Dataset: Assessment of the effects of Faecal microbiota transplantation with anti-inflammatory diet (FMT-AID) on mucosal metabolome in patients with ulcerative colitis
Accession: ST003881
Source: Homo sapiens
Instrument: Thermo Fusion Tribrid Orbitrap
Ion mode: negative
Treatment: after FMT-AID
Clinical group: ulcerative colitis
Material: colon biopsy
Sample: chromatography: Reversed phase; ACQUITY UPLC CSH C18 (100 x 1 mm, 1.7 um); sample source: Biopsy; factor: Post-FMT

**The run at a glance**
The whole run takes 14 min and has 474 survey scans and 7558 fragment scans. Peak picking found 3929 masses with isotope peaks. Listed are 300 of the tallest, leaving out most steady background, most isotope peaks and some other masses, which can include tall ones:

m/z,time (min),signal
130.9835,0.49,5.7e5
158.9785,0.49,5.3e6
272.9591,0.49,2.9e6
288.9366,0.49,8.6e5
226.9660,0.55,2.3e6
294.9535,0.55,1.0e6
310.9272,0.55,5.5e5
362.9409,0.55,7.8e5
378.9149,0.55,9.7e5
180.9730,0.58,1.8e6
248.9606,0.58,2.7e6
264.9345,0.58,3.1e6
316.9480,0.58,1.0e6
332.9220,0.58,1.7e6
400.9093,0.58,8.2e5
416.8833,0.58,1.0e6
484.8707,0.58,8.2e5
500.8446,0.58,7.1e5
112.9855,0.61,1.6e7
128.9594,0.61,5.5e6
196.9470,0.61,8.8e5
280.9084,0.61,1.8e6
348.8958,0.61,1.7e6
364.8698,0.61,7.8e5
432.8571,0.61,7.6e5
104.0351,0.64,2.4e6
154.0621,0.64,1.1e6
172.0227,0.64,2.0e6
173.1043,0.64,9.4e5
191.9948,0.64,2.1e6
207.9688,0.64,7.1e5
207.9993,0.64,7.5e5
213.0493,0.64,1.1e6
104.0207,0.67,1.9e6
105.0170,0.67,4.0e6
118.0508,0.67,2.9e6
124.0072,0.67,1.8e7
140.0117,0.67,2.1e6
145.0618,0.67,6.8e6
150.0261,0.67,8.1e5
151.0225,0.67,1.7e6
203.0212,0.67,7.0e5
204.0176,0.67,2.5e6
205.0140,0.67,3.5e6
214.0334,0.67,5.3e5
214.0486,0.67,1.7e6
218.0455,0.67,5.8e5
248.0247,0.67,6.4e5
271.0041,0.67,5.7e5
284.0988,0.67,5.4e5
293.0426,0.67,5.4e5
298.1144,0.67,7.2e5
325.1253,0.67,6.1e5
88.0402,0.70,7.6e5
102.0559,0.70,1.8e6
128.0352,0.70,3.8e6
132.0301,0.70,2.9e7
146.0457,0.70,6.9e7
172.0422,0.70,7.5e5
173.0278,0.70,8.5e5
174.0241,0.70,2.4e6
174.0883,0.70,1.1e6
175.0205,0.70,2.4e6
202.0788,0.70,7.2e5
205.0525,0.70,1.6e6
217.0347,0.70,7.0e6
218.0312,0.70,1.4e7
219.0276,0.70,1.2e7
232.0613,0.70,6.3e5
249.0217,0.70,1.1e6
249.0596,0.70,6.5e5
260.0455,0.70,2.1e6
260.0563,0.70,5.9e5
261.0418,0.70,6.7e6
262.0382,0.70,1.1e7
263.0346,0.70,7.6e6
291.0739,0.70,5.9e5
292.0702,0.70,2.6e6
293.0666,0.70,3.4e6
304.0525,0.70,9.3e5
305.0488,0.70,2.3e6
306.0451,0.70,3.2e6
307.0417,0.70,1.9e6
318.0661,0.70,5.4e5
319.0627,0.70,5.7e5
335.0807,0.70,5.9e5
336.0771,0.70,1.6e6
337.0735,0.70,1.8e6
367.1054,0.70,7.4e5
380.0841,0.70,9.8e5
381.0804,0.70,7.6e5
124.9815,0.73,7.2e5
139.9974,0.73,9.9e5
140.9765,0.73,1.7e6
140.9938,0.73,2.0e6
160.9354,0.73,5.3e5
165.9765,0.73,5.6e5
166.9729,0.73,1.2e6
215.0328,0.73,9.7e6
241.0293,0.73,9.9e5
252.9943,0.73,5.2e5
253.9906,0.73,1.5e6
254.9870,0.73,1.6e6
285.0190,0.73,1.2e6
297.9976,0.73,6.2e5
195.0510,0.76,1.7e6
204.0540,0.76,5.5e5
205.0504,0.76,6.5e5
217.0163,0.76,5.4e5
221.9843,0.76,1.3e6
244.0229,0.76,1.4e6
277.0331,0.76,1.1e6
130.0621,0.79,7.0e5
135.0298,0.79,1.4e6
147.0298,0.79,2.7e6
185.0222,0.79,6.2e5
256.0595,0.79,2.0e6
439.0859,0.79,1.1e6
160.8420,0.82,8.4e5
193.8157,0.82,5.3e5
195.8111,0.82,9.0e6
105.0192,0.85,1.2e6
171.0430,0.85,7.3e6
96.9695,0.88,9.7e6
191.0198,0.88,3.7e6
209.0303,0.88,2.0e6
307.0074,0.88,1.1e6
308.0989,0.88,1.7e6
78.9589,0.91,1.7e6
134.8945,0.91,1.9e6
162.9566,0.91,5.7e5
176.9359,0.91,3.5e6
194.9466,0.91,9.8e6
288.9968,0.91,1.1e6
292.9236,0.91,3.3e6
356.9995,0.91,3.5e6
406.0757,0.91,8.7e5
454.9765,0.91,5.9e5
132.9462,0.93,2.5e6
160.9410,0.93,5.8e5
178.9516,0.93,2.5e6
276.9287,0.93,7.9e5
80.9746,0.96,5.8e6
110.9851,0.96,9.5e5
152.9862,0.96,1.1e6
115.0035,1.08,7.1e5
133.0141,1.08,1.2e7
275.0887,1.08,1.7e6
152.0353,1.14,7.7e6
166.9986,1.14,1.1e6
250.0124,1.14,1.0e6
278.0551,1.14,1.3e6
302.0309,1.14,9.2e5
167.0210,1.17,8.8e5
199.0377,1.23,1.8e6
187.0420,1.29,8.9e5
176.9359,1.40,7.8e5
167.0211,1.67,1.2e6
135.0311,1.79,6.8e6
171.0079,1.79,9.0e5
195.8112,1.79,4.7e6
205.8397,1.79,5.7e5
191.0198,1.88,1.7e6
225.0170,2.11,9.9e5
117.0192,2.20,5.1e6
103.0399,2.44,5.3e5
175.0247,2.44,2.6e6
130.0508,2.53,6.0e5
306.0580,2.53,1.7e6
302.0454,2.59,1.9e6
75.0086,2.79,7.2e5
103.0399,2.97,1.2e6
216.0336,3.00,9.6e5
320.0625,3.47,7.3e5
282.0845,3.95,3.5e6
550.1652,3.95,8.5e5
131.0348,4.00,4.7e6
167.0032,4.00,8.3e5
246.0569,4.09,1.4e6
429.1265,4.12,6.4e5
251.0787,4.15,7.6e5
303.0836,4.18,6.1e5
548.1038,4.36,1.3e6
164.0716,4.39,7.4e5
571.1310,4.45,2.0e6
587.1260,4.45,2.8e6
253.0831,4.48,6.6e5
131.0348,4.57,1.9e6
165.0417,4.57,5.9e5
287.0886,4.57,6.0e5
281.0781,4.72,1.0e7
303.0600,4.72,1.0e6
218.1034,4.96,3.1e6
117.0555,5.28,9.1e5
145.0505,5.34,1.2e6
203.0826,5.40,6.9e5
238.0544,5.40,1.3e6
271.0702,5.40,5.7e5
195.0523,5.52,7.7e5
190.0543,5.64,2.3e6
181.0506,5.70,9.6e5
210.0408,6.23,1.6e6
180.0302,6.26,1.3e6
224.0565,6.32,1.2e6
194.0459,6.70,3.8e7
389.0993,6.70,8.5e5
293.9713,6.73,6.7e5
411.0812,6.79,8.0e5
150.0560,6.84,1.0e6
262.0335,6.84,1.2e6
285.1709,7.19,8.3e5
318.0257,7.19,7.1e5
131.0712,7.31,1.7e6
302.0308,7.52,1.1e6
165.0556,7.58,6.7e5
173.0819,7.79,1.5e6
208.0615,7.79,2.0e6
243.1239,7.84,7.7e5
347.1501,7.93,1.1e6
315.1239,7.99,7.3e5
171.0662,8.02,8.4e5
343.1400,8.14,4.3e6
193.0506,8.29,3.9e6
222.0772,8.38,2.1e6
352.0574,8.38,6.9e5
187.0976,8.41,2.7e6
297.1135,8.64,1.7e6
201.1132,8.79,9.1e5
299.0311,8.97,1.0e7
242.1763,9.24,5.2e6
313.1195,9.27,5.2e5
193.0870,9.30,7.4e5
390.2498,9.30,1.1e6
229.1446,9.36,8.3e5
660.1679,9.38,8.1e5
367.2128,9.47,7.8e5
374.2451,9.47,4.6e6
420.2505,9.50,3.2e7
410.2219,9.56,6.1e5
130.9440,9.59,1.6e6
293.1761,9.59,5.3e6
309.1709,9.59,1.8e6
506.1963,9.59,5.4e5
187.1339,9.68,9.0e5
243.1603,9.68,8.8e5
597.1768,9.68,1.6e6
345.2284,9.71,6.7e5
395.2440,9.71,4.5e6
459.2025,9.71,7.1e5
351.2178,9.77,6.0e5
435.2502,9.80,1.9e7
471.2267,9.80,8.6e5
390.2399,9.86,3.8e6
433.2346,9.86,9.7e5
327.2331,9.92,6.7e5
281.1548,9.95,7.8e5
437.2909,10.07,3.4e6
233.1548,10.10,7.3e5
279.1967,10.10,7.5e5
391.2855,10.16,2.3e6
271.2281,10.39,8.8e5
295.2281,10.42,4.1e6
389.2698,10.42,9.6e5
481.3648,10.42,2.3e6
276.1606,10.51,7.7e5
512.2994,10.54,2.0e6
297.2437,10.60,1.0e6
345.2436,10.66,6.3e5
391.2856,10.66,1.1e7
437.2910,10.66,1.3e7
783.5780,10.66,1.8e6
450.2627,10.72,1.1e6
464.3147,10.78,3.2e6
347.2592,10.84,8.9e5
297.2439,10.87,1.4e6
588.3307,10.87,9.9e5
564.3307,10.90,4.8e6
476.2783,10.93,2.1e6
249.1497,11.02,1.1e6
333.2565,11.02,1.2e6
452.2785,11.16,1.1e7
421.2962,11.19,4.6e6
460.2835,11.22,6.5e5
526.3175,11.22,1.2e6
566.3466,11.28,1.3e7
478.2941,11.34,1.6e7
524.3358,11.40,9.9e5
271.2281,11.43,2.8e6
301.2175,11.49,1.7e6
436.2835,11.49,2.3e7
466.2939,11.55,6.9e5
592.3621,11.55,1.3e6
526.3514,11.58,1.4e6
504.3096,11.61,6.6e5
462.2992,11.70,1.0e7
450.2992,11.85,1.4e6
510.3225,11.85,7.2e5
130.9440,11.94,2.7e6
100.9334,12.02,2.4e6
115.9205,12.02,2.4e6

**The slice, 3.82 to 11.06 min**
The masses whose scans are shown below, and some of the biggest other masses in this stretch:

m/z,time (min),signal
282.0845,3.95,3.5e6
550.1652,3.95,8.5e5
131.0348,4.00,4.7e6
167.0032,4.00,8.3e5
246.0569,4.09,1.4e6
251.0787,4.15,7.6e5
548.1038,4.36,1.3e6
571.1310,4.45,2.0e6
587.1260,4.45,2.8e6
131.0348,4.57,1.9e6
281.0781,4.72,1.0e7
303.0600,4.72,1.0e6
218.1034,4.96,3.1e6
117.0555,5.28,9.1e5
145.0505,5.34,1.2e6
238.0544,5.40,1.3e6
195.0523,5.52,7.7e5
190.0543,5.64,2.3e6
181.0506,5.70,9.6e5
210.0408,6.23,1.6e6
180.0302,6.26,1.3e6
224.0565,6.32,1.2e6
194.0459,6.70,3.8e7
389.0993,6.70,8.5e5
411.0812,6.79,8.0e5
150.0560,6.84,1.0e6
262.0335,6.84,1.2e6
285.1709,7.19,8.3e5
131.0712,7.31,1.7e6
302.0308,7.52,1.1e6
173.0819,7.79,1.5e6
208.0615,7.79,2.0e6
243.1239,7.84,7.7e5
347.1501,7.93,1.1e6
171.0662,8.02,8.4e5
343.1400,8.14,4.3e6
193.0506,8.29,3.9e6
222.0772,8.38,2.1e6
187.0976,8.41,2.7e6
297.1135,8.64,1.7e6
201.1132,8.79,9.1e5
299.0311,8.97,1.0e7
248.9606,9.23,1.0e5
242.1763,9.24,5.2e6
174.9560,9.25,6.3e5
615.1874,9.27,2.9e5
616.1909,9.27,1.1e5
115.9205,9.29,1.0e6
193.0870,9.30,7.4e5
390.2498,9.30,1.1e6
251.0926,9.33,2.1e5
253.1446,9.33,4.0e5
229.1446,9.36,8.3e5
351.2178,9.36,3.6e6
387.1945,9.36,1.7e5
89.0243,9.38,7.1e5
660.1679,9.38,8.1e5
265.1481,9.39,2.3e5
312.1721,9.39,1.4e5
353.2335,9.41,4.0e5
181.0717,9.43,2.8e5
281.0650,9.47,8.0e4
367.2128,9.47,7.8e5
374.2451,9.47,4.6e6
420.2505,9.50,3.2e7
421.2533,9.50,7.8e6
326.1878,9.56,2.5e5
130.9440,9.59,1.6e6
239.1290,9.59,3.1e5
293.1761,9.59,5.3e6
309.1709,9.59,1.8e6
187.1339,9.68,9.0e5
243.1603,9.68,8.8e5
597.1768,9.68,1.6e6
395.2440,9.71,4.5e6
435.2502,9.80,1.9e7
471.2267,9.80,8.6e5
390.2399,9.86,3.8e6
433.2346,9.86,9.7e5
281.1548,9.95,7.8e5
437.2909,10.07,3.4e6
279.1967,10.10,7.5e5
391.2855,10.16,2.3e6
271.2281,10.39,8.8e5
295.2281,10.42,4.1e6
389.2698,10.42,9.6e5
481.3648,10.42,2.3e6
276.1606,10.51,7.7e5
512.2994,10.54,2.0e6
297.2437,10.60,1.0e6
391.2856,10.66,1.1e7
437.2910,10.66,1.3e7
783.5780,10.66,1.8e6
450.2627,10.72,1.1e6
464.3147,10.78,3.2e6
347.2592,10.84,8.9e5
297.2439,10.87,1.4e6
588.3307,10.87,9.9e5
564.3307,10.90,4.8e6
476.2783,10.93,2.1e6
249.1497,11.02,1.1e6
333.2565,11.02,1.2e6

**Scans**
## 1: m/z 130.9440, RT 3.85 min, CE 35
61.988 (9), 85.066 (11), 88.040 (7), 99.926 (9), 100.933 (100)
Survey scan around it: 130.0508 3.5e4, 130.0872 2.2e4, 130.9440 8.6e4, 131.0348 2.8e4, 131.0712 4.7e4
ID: Likely inorganic or metal-containing ion.

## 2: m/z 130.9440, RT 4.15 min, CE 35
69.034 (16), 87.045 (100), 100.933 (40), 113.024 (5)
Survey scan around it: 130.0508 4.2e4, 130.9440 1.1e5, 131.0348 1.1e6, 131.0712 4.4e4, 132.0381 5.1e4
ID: Likely inorganic or metal-containing ion. This scan alone may not settle the call. The spectrum may be mixed.

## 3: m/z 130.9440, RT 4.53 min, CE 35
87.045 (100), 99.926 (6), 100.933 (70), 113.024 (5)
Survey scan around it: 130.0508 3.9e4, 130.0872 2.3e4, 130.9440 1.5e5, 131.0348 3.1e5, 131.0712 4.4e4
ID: Likely inorganic or metal-containing ion. This scan alone may not settle the call. The spectrum may be mixed.

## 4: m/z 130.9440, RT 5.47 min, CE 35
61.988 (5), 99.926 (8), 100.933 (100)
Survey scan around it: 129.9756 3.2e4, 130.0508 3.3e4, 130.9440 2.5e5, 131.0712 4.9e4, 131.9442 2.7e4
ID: Likely inorganic or metal-containing ion.

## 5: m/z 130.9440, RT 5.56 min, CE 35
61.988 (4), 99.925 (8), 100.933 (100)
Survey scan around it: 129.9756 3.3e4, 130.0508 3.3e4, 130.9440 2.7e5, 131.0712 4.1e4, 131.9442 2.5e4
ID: Likely inorganic or metal-containing ion.

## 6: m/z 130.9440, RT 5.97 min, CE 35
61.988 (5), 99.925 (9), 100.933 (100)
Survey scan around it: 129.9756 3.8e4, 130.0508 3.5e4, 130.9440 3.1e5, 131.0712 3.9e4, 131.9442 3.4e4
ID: Likely inorganic or metal-containing ion.

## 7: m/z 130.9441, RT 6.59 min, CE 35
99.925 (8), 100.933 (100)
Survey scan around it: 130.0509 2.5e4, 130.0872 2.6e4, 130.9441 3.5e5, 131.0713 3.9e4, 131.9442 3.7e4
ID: Likely inorganic or metal-containing ion.

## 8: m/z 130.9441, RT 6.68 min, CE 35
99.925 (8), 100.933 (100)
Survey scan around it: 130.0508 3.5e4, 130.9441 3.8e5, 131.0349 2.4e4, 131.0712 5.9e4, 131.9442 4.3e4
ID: Likely inorganic or metal-containing ion.

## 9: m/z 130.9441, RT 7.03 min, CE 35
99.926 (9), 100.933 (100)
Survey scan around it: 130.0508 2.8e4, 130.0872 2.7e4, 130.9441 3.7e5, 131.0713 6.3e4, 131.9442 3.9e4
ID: Likely inorganic or metal-containing ion.

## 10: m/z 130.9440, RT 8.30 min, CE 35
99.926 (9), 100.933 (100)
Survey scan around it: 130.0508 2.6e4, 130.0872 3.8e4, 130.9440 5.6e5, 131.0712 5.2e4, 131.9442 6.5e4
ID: Likely inorganic or metal-containing ion.

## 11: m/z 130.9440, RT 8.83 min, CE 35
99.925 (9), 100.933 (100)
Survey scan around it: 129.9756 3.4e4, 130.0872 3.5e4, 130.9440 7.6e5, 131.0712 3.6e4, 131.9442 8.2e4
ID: Likely inorganic or metal-containing ion.

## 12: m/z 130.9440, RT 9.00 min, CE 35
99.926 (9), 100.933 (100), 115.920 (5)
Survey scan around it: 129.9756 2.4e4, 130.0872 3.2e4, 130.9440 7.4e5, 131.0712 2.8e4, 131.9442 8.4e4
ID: Likely inorganic or metal-containing ion.

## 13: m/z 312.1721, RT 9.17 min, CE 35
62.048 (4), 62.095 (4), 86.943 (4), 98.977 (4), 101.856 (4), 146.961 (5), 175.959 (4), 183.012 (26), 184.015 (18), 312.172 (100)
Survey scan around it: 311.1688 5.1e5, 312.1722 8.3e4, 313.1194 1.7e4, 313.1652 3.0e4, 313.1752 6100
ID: Ion formula C17H27O3S-; adduct and structure open. What was isolated is the M+1 isotope of that ion.

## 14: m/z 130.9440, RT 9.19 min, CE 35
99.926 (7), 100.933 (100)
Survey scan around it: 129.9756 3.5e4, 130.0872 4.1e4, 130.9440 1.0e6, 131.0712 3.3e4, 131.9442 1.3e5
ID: Likely inorganic or metal-containing ion.

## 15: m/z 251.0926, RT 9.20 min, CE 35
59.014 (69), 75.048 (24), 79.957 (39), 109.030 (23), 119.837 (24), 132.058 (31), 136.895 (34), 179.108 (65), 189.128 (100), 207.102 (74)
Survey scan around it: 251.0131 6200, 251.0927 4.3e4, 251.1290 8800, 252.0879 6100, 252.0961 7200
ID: Tentative composition C13H15O5-.
Chance of each structure for C13H16O5 [M-H]-: CC1=C(C=CC(=O)C(=O)O)C(C)(C)CC(O)C1=O (in silico) (0.05); 3-[4-(2-carboxyethyl)-3-methoxyphenyl]propanoic acid, COc1cc(CCC(=O)O)ccc1CCC(=O)O (0.05); none of these (0.90)
Annotated peaks: 59.014 = C2H3O2- (C11H12O3 lost); 109.030 = C6H5O2- (C7H10O3 lost); 132.058 = C9H8O-•; 179.108 = C11H15O2- (C2O3 lost); 207.102 = C12H15O3- (CO2 lost)

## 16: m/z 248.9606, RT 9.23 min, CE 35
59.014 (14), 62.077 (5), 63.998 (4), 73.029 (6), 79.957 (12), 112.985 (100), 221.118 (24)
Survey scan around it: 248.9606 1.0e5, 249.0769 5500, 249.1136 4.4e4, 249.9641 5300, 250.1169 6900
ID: Reads as salt cluster ion (C4H2O6F3Na2-). This scan alone may not settle the call.

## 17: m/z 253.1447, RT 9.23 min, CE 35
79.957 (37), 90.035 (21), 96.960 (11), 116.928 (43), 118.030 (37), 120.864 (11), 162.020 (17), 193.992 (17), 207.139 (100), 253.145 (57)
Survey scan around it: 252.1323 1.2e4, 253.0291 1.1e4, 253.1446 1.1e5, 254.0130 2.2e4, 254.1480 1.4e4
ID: Ion formula C14H21O4-; adduct and structure open. This scan alone may not settle the call. Much of the strong signal is not assigned to this ion.

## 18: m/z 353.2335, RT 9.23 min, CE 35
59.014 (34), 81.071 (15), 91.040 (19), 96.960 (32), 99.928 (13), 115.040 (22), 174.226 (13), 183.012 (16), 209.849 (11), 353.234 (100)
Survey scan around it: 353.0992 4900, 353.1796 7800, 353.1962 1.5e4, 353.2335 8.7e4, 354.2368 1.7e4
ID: Tentative composition C20H33O5-.

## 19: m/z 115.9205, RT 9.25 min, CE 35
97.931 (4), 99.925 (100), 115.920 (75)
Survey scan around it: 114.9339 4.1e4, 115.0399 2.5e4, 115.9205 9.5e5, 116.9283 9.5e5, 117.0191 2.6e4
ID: Likely inorganic or metal-containing ion. This scan alone may not settle the call.

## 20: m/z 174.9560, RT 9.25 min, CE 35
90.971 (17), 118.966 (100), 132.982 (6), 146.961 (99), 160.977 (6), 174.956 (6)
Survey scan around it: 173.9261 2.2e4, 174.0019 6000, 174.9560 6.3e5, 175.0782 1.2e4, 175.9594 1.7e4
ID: Reads as calcium adduct ion (CaC3H3O6-).

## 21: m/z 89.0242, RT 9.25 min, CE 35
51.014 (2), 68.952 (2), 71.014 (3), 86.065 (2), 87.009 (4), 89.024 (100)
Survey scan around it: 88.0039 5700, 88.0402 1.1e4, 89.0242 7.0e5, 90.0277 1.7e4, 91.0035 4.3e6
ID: Tentative composition C3H5O3-.

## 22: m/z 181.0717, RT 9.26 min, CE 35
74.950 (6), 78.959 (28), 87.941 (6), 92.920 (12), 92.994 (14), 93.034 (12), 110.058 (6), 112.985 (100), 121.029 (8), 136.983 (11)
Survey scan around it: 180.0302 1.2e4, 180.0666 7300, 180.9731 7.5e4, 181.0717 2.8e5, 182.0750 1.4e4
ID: Tentative composition C6H13O6-. Much of the strong signal is not assigned to this ion.

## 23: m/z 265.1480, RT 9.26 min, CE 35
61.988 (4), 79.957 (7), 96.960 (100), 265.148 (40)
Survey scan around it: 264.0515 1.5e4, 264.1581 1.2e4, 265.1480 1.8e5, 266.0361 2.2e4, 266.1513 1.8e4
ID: [M-H]- of C12H26O4S; probably Dodecyl sulfate, CCCCCCCCCCCCOS(=O)(=O)O or a near isomer. Class: Organic sulfuric acids and derivatives.
Annotated peaks: 96.960 = HO4S- (C12H24 lost); 265.148 = C12H25O4S- (precursor)

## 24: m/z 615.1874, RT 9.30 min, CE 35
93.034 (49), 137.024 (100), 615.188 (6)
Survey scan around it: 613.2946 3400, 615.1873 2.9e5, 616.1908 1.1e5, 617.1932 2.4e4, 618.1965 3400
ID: Likely formula C34H32O11 ([M-H]-, ion C34H31O11-).
Chance of each structure for C34H32O11 [M-H]-: COc1cc(C(O)C(COC(=O)c2ccc(O)cc2)Oc2ccc(C=CCOC(=O)c3ccc(O)cc3)cc2OC)ccc1O (in silico) (0.04); COc1cc(C2OC(c3ccc(OC(=O)c4ccc(O)cc4)c(OC)c3)C(CO)C2CO)ccc1OC(=O)c1ccc(O)cc1 (0.04); COc1ccc(C(O)C(COC(=O)c2ccc(O)cc2)Oc2ccc(C=CCOC(=O)c3ccc(O)cc3)cc2OC)cc1O (in silico) (0.03); none of these (0.89)
Annotated peaks: 93.034 = C6H5O-; 137.024 = C7H5O3-; 615.188 = C34H31O11- (precursor)

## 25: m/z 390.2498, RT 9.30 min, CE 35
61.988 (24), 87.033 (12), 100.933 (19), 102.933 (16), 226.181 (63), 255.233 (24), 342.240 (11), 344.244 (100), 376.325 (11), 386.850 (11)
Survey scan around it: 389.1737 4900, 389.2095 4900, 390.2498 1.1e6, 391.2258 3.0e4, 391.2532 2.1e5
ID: Ion formula C19H36NO7-; adduct and structure open.
Annotated peaks: 226.181 = C13H24NO2- (C6H12O5 lost); 255.233 = C16H31O2- (C3H5NO5 lost); 344.244 = C18H34NO5- (CH2O2 lost)

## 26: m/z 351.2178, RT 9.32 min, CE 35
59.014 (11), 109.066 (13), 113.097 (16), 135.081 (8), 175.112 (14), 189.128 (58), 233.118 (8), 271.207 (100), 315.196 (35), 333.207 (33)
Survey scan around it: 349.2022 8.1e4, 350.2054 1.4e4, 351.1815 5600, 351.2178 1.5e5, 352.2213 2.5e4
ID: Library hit: Prostaglandin E2; C20H32O5; [M-H]-; CCCCCC(O)C=CC1C(O)CC(=O)C1CC=CCCCC(=O)O. Ambiguous: prostaglandin h2 (CCCCCC(O)C=CC1C2CC(OO2)C1CC=CCCCC(=O)O) fits too. Class: Lipids and lipid-like molecules > Fatty Acyls.
Annotated peaks: 59.014 = C2H3O2-; 109.066 = C7H9O-; 113.097 = C7H13O-; 135.081 = C9H11O-; 175.112 = C12H15O- (C8H16O4 lost); 189.128 = C13H17O- (C7H14O4 lost); 233.118 = C14H17O3- (C6H14O2 lost); 271.207 = C19H27O- (CH4O4 lost); 315.196 = C20H27O3- (2 H2O lost); 333.207 = C20H29O4- (H2O lost)

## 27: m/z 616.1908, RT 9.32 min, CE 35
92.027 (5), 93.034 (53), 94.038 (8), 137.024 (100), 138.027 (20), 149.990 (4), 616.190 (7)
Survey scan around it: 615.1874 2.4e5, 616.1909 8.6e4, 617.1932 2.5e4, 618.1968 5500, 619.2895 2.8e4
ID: Likely formula C34H32O11 ([M-H]-, ion C34H31O11-). What was isolated is the M+1 isotope of that ion.

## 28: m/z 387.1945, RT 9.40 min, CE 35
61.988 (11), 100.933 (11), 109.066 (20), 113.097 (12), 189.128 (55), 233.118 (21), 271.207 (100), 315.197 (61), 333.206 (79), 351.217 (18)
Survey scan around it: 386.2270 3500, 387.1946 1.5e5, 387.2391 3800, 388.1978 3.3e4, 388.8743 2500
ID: Appears at about the same time as scan 26, and the two masses fit one molecule, C20H32O5, as [M-H]- there and [M+Cl]- here. The ion is then C20H32ClO5-.
Annotated peaks: 109.066 = C7H9O-; 113.097 = C7H13O-; 189.128 = C13H17O- (C7H15ClO4 lost); 271.207 = C19H27O-; 315.197 = C20H27O3-; 333.206 = C20H29O4-; 351.217 = C20H31O5- (HCl lost)

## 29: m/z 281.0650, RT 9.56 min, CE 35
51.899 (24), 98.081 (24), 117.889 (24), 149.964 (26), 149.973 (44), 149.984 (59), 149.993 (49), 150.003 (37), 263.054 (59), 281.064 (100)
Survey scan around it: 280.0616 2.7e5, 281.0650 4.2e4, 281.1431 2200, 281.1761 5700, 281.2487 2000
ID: Tentative composition C16H10NO4-. What was isolated is the M+1 isotope of that ion.

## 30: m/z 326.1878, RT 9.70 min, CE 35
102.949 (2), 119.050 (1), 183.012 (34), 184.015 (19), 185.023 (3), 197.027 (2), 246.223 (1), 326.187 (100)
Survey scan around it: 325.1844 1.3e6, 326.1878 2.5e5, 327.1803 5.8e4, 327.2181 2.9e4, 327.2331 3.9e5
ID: Tentatively 4-dodecan-6-ylbenzenesulfonic acid, CCCCCCC(CCCCC)c1ccc(S(=O)(=O)O)cc1 or a related isomer (C18H30O3S, [M-H]-). Class: Benzene and substituted derivatives. What was isolated is the M+1 isotope of that ion.

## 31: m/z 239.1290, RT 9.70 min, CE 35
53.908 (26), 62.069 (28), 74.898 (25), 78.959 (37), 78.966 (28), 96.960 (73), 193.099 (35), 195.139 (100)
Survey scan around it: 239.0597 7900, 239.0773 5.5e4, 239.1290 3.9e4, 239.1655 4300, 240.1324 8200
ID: Tentative composition C13H19O4-. Much of the strong signal is not assigned to this ion. The spectrum may be mixed.

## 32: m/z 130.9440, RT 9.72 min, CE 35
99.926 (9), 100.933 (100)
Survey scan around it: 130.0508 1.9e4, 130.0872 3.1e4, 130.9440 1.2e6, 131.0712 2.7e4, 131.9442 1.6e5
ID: Likely inorganic or metal-containing ion.

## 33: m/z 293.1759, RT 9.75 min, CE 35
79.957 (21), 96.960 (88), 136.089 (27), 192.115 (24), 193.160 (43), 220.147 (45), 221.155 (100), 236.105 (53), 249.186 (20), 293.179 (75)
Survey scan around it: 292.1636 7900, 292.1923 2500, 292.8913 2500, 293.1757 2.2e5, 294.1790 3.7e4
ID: Mass differences fit CO2 to 249.186.

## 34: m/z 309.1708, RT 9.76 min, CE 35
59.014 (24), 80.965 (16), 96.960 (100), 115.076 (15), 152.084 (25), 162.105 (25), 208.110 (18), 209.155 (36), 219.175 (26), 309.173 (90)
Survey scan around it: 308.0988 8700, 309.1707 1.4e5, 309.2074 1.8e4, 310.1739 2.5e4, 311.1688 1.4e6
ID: Unknown.

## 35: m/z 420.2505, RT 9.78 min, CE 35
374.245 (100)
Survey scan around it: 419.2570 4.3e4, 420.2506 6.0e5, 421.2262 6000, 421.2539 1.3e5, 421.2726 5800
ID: Tentative composition C22H34N3O5-.
Annotated peaks: 374.245 = C21H32N3O3- (CH2O2 lost)

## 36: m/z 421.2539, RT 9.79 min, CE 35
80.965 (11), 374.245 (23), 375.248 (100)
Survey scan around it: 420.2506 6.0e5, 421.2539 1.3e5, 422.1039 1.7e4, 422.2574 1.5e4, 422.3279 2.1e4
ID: Ion formula C22H34N3O5-; adduct and structure open. What was isolated is the M+1 isotope of that ion.

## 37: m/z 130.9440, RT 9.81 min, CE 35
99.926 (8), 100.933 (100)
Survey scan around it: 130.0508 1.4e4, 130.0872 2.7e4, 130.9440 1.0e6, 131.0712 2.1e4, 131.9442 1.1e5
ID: Likely inorganic or metal-containing ion.

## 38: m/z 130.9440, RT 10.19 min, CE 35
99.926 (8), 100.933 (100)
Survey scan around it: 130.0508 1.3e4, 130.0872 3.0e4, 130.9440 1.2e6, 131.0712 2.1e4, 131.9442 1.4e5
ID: Likely inorganic or metal-containing ion.

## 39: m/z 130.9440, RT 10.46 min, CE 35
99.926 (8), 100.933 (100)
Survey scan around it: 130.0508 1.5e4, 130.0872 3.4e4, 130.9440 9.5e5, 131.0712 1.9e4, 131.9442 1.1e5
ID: Likely inorganic or metal-containing ion.

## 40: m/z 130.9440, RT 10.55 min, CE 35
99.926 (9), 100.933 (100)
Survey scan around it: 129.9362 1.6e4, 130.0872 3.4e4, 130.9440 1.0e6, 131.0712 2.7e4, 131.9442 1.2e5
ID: Likely inorganic or metal-containing ion.

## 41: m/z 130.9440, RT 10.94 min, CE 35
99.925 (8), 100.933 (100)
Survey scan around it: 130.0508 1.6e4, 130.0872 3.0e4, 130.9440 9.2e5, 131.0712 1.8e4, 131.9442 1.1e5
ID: Likely inorganic or metal-containing ion.

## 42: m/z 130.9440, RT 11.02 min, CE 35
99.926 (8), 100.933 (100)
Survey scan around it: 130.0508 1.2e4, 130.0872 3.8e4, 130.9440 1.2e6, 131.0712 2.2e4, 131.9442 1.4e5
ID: Likely inorganic or metal-containing ion.

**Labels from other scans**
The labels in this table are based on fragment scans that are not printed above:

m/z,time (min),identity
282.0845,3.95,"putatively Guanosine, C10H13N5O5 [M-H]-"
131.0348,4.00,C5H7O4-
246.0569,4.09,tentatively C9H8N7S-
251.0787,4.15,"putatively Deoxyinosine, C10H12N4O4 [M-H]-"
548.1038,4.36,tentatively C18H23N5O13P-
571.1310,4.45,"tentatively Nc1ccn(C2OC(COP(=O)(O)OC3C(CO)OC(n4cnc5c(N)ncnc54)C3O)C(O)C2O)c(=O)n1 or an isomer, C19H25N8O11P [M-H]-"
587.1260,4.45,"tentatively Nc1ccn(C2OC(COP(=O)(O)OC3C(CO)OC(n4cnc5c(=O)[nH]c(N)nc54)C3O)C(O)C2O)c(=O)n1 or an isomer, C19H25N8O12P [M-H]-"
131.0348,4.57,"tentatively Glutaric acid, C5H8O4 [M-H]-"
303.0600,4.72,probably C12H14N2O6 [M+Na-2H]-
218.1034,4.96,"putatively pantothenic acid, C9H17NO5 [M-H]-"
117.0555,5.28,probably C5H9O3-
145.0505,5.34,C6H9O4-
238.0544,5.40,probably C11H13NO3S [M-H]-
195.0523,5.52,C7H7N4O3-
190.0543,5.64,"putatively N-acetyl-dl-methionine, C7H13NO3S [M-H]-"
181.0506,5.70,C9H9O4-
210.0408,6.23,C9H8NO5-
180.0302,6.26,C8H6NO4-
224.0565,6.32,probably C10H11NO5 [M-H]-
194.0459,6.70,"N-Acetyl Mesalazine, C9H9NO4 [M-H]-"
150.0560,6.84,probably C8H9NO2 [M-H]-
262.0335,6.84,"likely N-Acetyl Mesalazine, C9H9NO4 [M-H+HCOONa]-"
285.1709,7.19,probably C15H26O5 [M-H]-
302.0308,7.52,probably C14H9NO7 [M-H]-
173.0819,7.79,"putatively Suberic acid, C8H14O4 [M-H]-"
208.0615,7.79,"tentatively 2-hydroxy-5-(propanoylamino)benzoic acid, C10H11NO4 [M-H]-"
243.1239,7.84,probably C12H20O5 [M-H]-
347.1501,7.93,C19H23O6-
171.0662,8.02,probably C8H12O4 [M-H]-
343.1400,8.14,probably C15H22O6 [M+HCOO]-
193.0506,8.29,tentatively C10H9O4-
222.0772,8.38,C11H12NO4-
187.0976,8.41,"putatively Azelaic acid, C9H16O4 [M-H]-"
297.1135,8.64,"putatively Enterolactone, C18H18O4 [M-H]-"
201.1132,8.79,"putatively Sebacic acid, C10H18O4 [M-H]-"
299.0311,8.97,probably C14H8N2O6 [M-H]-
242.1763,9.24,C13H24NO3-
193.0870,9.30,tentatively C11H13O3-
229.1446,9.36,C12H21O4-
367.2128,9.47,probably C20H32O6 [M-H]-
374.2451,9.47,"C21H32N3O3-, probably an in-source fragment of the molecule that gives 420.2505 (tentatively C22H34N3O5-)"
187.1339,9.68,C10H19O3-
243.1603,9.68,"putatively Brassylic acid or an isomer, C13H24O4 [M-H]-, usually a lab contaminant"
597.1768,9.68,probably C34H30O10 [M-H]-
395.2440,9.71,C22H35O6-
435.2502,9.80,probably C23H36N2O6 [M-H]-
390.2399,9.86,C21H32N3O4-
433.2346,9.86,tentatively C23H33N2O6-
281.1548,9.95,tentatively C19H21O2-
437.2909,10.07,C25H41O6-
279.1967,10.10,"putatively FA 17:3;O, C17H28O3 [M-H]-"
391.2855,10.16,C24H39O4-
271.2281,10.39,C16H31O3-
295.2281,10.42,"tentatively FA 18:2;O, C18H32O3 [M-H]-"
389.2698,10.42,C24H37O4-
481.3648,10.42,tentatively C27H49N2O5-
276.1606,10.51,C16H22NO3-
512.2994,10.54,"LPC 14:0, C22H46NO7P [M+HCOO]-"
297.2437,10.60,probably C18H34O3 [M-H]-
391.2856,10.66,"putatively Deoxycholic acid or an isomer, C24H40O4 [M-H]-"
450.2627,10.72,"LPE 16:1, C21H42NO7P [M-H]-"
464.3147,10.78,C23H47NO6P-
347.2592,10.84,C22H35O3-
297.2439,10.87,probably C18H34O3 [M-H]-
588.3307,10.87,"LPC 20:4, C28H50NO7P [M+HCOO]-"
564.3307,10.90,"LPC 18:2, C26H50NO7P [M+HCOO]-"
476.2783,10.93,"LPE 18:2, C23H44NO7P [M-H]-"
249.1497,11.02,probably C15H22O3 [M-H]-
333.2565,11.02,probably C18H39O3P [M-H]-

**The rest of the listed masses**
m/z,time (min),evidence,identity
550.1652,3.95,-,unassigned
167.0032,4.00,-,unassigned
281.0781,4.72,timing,probably [M-H]- of the molecule that gives 303.0600 (C12H14N2O6)
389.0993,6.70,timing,probably [2M-H]- of the molecule that gives 194.0459 (N-Acetyl Mesalazine)
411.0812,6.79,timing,probably [2M+Na-2H]- of the molecule that gives 194.0459 (N-Acetyl Mesalazine)
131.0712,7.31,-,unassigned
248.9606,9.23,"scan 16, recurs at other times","probably a salt cluster ion (perhaps background, or a peak's tail)"
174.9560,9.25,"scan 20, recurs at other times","probably a calcium adduct ion (perhaps background, or a peak's tail)"
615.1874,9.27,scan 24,probably C34H32O11 [M-H]-
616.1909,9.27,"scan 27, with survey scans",probably an isotope peak of 615.1874
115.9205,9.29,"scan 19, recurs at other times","probably an inorganic or metal-containing ion (perhaps background, or a peak's tail)"
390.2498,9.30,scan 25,C19H36NO7-
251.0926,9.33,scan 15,tentatively C13H15O5-
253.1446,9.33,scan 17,probably C14H21O4- (the spectrum may be mixed)
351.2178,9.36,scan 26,"putatively Prostaglandin E2 or an isomer, C20H32O5 [M-H]-"
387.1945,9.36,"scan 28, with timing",probably [M+Cl]- of the molecule that gives 351.2178 (putatively Prostaglandin E2 or an isomer)
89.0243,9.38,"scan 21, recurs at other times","tentatively C3H5O3- (perhaps background, or a peak's tail)"
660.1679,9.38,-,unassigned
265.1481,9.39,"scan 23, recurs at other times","likely Dodecyl sulfate or an isomer, C12H26O4S [M-H]-, usually a lab contaminant (perhaps background, or a peak's tail)"
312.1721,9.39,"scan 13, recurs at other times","perhaps an isotope peak of C17H27O3S- (perhaps background, or a peak's tail)"
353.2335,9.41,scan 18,tentatively C20H33O5-
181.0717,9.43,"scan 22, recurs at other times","tentatively C6H13O6- (the spectrum may be mixed) (perhaps background, or a peak's tail)"
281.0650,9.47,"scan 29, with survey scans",probably an isotope peak of 280.0617
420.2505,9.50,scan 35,tentatively C22H34N3O5-
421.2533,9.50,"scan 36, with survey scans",probably an isotope peak of 420.2505
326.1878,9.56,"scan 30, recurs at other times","perhaps an isotope peak of C18H29O3S- (perhaps background, or a peak's tail)"
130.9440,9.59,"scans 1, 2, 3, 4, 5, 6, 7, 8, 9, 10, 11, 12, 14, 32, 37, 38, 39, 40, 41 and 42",probably an inorganic or metal-containing ion
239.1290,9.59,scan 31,tentatively C13H19O4- (the spectrum may be mixed)
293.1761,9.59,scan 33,unassigned
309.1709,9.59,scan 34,unassigned
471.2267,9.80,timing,probably [M+Cl]- of the molecule that gives 435.2502 (C23H36N2O6)
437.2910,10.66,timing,probably [M+HCOO]- of the molecule that gives 391.2856 (putatively Deoxycholic acid or an isomer)
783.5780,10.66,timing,probably [2M-H]- of the molecule that gives 391.2856 (putatively Deoxycholic acid or an isomer)

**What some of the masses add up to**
- At 4.72 min, 2 masses probably come from one molecule, C12H14N2O6: 303.0600 [M+Na-2H]- and 281.0781 [M-H]-.
- At 6.70 min, 3 masses probably come from one molecule, N-Acetyl Mesalazine (C9H9NO4): 194.0459 [M-H]-, 389.0993 [2M-H]- and 411.0812 [2M+Na-2H]-.
- At 9.36 min, 2 masses probably come from one molecule, putatively Prostaglandin E2 or an isomer (C20H32O5): 351.2178 [M-H]- and 387.1945 [M+Cl]-.
- At 9.80 min, 2 masses probably come from one molecule, C23H36N2O6: 435.2502 [M-H]- and 471.2267 [M+Cl]-.
- At 10.66 min, 3 masses probably come from one molecule, putatively Deoxycholic acid or an isomer (C24H40O4): 391.2856 [M-H]-, 437.2910 [M+HCOO]- and 783.5780 [2M-H]-.